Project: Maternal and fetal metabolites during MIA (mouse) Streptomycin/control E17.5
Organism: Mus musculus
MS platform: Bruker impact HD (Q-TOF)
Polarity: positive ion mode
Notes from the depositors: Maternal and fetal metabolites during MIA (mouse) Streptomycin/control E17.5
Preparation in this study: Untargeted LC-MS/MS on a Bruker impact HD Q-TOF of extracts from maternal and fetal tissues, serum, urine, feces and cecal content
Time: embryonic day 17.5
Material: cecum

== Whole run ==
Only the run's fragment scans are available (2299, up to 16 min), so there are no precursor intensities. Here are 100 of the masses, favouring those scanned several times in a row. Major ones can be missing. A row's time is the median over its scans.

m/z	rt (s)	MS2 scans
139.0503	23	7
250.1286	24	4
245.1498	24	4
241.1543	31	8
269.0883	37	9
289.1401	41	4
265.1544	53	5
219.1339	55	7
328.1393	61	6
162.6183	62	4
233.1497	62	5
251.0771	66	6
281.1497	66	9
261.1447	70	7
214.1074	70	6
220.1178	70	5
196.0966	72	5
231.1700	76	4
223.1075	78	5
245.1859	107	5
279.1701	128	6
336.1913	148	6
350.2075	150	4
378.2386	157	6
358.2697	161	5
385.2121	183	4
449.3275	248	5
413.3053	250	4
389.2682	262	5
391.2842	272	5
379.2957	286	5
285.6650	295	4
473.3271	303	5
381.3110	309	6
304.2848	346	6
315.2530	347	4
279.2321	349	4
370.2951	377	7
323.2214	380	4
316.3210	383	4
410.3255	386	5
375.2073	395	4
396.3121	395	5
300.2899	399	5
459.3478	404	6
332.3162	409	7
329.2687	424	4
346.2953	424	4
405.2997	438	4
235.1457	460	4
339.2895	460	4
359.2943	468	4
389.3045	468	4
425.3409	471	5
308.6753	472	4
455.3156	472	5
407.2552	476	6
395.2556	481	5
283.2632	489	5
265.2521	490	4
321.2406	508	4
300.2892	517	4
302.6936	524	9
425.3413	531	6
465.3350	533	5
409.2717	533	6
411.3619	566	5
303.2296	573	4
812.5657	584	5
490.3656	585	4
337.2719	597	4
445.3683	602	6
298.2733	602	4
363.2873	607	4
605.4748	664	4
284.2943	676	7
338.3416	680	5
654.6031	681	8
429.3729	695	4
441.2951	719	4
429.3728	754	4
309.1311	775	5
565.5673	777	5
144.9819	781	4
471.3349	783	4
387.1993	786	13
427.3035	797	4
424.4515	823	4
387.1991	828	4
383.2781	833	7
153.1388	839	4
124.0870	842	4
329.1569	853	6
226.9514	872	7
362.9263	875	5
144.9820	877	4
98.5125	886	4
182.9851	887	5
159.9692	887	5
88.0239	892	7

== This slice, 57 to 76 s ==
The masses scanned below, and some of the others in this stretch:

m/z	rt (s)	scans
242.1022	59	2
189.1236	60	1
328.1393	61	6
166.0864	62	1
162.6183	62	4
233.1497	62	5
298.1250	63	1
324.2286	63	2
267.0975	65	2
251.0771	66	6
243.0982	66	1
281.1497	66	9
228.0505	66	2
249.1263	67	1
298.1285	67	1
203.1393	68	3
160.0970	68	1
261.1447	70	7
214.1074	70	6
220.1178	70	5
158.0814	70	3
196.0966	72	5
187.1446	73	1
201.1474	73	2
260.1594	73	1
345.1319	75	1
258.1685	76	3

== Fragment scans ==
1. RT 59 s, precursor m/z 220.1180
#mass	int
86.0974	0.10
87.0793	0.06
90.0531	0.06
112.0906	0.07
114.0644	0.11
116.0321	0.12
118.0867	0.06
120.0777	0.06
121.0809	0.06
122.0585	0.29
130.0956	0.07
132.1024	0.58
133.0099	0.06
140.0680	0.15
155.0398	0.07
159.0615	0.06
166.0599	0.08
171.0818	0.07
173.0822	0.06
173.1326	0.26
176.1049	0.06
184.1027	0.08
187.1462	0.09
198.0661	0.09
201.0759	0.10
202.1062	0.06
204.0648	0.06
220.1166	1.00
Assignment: Tentative composition C9H18NO5+.

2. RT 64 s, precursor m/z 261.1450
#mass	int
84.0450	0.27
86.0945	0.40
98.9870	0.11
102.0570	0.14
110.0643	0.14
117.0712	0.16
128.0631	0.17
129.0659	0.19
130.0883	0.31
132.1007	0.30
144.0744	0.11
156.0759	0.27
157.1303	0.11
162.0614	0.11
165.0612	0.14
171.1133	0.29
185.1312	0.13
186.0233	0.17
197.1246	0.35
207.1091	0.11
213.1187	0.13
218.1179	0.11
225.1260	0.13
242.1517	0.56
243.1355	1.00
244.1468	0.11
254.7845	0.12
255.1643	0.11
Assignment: Tentative composition C11H21N2O5+.

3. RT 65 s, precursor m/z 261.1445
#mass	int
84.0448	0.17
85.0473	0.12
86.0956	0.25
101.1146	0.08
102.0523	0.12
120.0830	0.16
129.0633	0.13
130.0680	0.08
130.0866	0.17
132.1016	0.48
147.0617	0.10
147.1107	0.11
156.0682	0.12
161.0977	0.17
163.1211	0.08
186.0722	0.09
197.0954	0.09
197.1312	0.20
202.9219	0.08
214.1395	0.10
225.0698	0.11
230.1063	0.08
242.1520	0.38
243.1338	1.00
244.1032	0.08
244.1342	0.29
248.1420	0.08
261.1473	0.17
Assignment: Likely formula C11H20N2O5 ([M+H]+, ion C11H21N2O5+). Confidence 0.83.
Structure candidates for C11H20N2O5 [M+H]+, most likely first: gamma-Glutamylleucine, CC(C)CC(NC(=O)CCC(N)C(=O)O)C(=O)O: 18%; Glu-Leu, CC(C)CC(NC(=O)C(N)CCC(=O)O)C(=O)O: 4%; something else: 78%
Peak formulas, by exact mass: 261.1473: C11H21N2O5+ precursor; 243.1338: C11H19N2O4+ (H2O lost); 132.1016: C6H14NO2+ (C5H7NO3 lost); 130.0866: C6H12NO2+ (C5H9NO3 lost); 86.0956: C5H12N+ (C6H9NO5 lost); 84.0448: C4H6NO+ (C7H15NO4 lost)

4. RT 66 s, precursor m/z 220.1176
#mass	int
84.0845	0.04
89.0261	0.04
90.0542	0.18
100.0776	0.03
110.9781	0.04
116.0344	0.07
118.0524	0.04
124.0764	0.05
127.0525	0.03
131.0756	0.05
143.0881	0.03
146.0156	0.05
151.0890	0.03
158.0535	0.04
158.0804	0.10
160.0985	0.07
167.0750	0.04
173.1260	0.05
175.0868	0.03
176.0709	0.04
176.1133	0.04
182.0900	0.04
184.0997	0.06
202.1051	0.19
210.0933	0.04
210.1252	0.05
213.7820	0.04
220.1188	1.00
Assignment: Ion formula C9H18NO5+; adduct and structure open.

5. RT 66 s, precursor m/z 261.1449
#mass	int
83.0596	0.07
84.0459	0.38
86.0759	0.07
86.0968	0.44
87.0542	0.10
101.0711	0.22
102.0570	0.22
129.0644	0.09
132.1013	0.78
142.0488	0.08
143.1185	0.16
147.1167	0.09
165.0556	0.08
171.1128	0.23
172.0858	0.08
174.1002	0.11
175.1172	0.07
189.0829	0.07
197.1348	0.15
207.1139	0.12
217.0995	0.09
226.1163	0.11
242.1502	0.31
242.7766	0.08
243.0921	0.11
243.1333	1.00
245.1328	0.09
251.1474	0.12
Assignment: Tentatively gamma-Glutamylleucine, CC(C)CC(NC(=O)CCC(N)C(=O)O)C(=O)O or a related isomer (C11H20N2O5, [M+H]+). Confidence 0.58.
Structure candidates for C11H20N2O5 [M+H]+, most likely first: gamma-Glutamylleucine, CC(C)CC(NC(=O)CCC(N)C(=O)O)C(=O)O: 11%; Glu-Leu, CC(C)CC(NC(=O)C(N)CCC(=O)O)C(=O)O: 6%; gamma-Glu-Ile, CCC(C)C(NC(=O)CCC(N)C(=O)O)C(=O)O: 3%; something else: 80%
Peak formulas, by exact mass: 243.1333: C11H19N2O4+ (H2O lost); 207.1139: C11H15N2O2+ (3 H2O lost); 171.1128: C8H15N2O2+ (C3H6O3 lost); 165.0556: C9H9O3+; 143.1185: C7H15N2O+ (C4H6O4 lost); 142.0488: C6H8NO3+ (C5H13NO2 lost); 132.1013: C6H14NO2+ (C5H7NO3 lost); 101.0711: C4H9N2O+ (C7H12O4 lost); 87.0542: C3H7N2O+ (C8H14O4 lost); 86.0968: C5H12N+ (C6H9NO5 lost); 83.0596: C4H7N2+ (C7H14O5 lost)

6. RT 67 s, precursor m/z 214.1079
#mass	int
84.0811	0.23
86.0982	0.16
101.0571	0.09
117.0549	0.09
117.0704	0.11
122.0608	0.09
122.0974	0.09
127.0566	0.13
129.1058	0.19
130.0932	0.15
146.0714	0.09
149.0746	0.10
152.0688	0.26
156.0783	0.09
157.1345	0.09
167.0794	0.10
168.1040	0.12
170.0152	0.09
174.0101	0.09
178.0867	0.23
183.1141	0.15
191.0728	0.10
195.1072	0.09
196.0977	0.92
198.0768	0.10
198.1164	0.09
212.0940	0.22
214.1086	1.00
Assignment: Tentative composition C10H16NO4+.

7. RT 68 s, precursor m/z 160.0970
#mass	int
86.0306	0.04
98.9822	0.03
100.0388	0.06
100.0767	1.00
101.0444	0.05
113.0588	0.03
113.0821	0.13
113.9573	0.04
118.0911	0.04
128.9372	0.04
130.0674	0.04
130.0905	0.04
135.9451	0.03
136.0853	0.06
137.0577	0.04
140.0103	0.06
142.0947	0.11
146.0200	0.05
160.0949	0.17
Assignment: Likely formula C7H13NO3 ([M+H]+, ion C7H14NO3+). Confidence 0.92.
Structure candidates for C7H13NO3 [M+H]+, most likely first: C2:0 N-Acyl 5-aminovaleric acid, CC(=O)NCCCCC(=O)O: 22%; (1-hydroxypiperidin-2-yl) acetate, CC(=O)OC1CCCCN1O: 4%; something else: 74%
Peak formulas, by exact mass: 100.0767: C5H10NO+ (C2H4O2 lost); 100.0388: C4H6NO2+ (C3H8O lost)

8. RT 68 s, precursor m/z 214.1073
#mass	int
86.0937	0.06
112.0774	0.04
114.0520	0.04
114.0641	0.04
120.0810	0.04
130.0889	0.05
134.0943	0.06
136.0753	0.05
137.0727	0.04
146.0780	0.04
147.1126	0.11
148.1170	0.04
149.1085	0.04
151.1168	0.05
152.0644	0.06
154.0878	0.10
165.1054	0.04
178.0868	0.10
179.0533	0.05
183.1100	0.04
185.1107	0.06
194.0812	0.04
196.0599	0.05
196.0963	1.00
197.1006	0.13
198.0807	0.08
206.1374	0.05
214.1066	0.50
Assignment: Likely formula C10H15NO4 ([M+H]+, ion C10H16NO4+). Confidence 0.81.
Peak formulas, by exact mass: 214.1066: C10H16NO4+ precursor; 196.0963: C10H14NO3+ (H2O lost); 178.0868: C10H12NO2+ (2 H2O lost); 136.0753: C8H10NO+ (C2H6O3 lost); 120.0810: C8H10N+ (C2H6O4 lost)

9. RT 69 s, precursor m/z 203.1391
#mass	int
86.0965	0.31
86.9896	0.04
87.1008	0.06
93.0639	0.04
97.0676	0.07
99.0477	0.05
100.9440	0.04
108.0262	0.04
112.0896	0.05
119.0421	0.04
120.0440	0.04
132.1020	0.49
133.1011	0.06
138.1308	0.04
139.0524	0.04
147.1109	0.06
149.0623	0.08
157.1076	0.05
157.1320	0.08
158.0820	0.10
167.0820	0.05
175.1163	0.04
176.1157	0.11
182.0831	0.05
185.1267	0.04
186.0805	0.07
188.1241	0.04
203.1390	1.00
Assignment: Likely formula C9H18N2O3 ([M+H]+, ion C9H19N2O3+). Confidence 0.98. Likely class: Carboxylic acids and derivatives.
Structure candidates for C9H18N2O3 [M+H]+, most likely first: Ala-Ile, CCC(C)C(NC(=O)C(C)N)C(=O)O: 16%; Ala-Leu, CC(C)CC(NC(=O)C(C)N)C(=O)O: 13%; H-Beta-Ala-Leu-OH, CC(C)CC(NC(=O)CCN)C(=O)O: 9%; something else: 62%
Peak formulas, by exact mass: 203.1390: C9H19N2O3+ precursor; 158.0820: C7H12NO3+ (C2H7N lost); 132.1020: C6H14NO2+ (C3H5NO lost); 86.0965: C5H12N+ (C4H7NO3 lost)

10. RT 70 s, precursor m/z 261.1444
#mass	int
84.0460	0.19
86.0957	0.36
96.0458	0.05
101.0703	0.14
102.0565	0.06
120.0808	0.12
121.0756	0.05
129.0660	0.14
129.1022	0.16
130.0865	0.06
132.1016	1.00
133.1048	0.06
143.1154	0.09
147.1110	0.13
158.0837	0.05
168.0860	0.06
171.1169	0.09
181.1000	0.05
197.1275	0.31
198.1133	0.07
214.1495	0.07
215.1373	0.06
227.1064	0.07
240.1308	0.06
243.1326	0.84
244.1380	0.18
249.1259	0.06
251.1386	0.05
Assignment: Likely formula C11H20N2O5 ([M+H]+, ion C11H21N2O5+). Confidence 0.95. Likely class: Carboxylic acids and derivatives.
Structure candidates for C11H20N2O5 [M+H]+, most likely first: Glu-Leu, CC(C)CC(NC(=O)C(N)CCC(=O)O)C(=O)O: 8%; glutamylisoleucine, CCC(C)C(NC(=O)C(N)CCC(=O)O)C(=O)O: 6%; something else: 86%
Peak formulas, by exact mass: 243.1326: C11H19N2O4+ (H2O lost); 198.1133: C10H16NO3+ (CH5NO2 lost); 197.1275: C10H17N2O2+ (CH2O2 + H2O lost); 168.0860: C5H14NO5+ (C6H7N lost); 132.1016: C6H14NO2+ (C5H7NO3 lost); 130.0865: C6H12NO2+ (C5H9NO3 lost); 129.1022: C6H13N2O+ (C5H8O4 lost); 129.0660: C5H9N2O2+ (C6H12O3 lost); 121.0756: C7H9N2+; 120.0808: C8H10N+; 101.0703: C4H9N2O+ (C7H12O4 lost); 86.0957: C5H12N+ (C6H9NO5 lost)

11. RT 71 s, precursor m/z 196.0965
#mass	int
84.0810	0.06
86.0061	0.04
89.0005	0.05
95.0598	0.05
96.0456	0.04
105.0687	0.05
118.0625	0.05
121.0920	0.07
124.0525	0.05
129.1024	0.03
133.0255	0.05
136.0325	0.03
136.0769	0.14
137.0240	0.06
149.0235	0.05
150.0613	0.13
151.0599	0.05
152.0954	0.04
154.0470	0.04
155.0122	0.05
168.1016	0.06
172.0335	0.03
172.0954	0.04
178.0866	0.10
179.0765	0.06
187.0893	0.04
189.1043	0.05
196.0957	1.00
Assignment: Tentative composition C10H14NO3+.

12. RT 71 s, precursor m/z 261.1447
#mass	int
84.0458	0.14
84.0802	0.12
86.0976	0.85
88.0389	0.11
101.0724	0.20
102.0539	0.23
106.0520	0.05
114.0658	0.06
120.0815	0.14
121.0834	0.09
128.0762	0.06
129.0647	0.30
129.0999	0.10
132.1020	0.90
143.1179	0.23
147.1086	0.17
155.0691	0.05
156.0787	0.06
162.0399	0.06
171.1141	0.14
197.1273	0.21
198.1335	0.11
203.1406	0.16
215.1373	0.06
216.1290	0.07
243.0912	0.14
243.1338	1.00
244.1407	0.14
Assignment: Likely formula C11H20N2O5 ([M+H]+, ion C11H21N2O5+). Confidence 0.95.
Structure candidates for C11H20N2O5 [M+H]+, most likely first: Glu-Leu, CC(C)CC(NC(=O)C(N)CCC(=O)O)C(=O)O: 8%; glutamylisoleucine, CCC(C)C(NC(=O)C(N)CCC(=O)O)C(=O)O: 6%; something else: 86%
Peak formulas, by exact mass: 243.1338: C11H19N2O4+ (H2O lost); 203.1406: C9H19N2O3+ (C2H2O2 lost); 197.1273: C10H17N2O2+ (CH2O2 + H2O lost); 171.1141: C8H15N2O2+ (C3H6O3 lost); 162.0399: C5H8NO5+ (C6H13N lost); 155.0691: C8H11O3+ (C3H10N2O2 lost); 143.1179: C7H15N2O+ (C4H6O4 lost); 132.1020: C6H14NO2+ (C5H7NO3 lost); 129.0647: C5H9N2O2+ (C6H12O3 lost); 120.0815: C8H10N+; 102.0539: C4H8NO2+ (C7H13NO3 lost); 88.0389: C3H6NO2+ (C8H15NO3 lost); 86.0976: C5H12N+ (C6H9NO5 lost); 84.0802: C5H10N+ (C6H11NO5 lost)

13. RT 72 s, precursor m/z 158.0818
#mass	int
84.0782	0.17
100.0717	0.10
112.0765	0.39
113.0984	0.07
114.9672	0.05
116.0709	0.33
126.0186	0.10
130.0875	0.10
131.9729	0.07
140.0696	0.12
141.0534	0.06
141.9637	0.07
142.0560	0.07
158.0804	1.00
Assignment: Tentatively N-acetylproline, CC(=O)N1CCCC1C(=O)O or a related isomer (C7H11NO3, [M+H]+). Confidence 0.63.
Structure candidates for C7H11NO3 [M+H]+, most likely first: N-acetylproline, CC(=O)N1CCCC1C(=O)O: 43%; something else: 57%
Peak formulas, by exact mass: 158.0804: C7H12NO3+ precursor; 141.0534: C7H9O3+ (NH3 lost); 140.0696: C7H10NO2+ (H2O lost); 130.0875: C6H12NO2+ (CO lost); 116.0709: C5H10NO2+ (C2H2O lost); 112.0765: C6H10NO+ (CH2O2 lost)

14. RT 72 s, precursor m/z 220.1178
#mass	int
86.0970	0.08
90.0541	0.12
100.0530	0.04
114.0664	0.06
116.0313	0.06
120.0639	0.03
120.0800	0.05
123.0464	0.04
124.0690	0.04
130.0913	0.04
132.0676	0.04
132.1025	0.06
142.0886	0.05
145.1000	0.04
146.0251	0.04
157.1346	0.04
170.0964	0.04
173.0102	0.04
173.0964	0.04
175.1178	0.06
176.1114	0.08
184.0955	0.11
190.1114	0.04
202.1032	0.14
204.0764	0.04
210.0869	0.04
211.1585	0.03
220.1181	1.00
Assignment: Tentative composition C9H18NO5+.

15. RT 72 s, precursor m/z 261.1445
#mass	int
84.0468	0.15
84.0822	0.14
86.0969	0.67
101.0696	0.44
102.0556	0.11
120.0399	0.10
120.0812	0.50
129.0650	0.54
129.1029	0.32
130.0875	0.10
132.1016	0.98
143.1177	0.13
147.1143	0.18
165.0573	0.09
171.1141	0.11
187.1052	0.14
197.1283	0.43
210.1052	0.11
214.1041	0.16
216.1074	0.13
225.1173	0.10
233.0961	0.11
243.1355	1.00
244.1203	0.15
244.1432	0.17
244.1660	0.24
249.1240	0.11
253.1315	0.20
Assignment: Ion formula C11H21N2O5+; adduct and structure open. Confidence 1.00.
Peak formulas, by exact mass: 243.1355: C11H19N2O4+ (H2O lost); 197.1283: C10H17N2O2+ (CH2O2 + H2O lost); 171.1141: C8H15N2O2+ (C3H6O3 lost); 143.1177: C7H15N2O+ (C4H6O4 lost); 132.1016: C6H14NO2+ (C5H7NO3 lost); 130.0875: C6H12NO2+ (C5H9NO3 lost); 129.1029: C6H13N2O+ (C5H8O4 lost); 129.0650: C5H9N2O2+ (C6H12O3 lost); 120.0812: C8H10N+; 102.0556: C4H8NO2+ (C7H13NO3 lost); 86.0969: C5H12N+ (C6H9NO5 lost)

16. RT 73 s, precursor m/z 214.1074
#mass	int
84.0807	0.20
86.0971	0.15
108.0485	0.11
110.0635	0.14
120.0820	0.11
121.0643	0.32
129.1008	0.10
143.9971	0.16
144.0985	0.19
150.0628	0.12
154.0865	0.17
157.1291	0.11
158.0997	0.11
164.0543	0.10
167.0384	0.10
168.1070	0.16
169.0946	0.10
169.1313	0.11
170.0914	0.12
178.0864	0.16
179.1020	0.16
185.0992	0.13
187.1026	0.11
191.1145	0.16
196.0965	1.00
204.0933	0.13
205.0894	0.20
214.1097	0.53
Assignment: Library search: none. Tentative formulas, best first: C10H16NO4+ 0.83. If right, neutral C10H15NO4, [M+H]+. Assuming C10H16NO4+: assigned product ions: 196.0965 C10H14NO3+, 178.0864 C10H12NO2+, 154.0865 C8H12NO2+, 121.0643 C8H9O+, 120.0820 C8H10N+, 86.0971 C5H12N+, 84.0807 C5H10N+. Losses from the precursor: H2O to 196.0965, 2 H2O to 178.0864, C2H4O2 to 154.0865.

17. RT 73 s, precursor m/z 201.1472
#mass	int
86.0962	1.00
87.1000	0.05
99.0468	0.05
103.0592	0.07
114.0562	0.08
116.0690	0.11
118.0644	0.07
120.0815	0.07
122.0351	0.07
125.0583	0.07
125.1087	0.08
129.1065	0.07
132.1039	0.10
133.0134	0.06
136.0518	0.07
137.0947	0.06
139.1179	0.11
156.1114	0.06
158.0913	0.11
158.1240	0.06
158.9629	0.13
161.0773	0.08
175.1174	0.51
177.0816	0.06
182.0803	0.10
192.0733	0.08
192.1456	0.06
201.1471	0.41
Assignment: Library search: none. Formula: undetermined.

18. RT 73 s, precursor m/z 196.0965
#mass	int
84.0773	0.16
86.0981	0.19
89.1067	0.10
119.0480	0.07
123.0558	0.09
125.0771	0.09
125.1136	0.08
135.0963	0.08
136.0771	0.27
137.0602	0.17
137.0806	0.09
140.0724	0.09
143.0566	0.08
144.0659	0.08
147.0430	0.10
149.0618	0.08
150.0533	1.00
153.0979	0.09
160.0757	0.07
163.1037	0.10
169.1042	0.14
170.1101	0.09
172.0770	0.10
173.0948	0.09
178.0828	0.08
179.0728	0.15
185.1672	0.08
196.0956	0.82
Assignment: Ion formula C10H14NO3+; adduct and structure open. A better scan would help confirm this.

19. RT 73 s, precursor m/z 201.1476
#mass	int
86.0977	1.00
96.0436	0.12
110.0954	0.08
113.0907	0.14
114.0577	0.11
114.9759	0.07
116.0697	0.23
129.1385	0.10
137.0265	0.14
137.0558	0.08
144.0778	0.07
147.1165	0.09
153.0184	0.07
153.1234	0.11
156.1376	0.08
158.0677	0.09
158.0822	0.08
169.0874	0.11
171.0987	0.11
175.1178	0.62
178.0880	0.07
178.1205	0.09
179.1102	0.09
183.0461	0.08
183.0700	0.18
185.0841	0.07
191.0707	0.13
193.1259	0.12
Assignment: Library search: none. Formula: undetermined. Small ions: 129.1385 C7H17N2+.

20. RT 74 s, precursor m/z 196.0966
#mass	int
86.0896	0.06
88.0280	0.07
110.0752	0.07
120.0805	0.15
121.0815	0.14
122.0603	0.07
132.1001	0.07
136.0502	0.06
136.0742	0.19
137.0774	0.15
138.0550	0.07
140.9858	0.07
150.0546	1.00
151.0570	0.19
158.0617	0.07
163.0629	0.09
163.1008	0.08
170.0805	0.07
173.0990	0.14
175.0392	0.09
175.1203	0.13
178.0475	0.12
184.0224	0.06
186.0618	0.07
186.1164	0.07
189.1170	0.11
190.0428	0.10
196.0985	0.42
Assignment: Likely formula C10H13NO3 ([M+H]+, ion C10H14NO3+).

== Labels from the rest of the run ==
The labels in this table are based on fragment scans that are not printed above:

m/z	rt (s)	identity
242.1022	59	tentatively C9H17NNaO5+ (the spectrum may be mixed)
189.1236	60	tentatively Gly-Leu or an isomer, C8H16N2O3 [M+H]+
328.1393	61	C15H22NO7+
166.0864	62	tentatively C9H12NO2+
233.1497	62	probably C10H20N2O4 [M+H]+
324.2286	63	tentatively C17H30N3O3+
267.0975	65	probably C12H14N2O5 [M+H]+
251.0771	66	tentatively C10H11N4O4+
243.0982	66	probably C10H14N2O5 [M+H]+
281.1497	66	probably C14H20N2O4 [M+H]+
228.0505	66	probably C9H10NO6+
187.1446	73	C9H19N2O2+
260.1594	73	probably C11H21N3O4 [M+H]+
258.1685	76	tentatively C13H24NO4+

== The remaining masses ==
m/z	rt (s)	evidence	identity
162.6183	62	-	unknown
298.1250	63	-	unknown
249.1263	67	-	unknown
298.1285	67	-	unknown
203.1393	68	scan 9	probably C9H18N2O3 [M+H]+
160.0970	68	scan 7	probably C7H13NO3 [M+H]+
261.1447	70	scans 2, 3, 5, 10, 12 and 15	tentatively gamma-Glutamylleucine or an isomer, C11H20N2O5 [M+H]+
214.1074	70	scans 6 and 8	probably C10H15NO4 [M+H]+
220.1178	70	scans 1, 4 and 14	tentatively C9H18NO5+
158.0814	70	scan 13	tentatively N-acetylproline or an isomer, C7H11NO3 [M+H]+
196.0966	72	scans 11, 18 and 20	probably C10H13NO3 [M+H]+
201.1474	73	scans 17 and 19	unknown
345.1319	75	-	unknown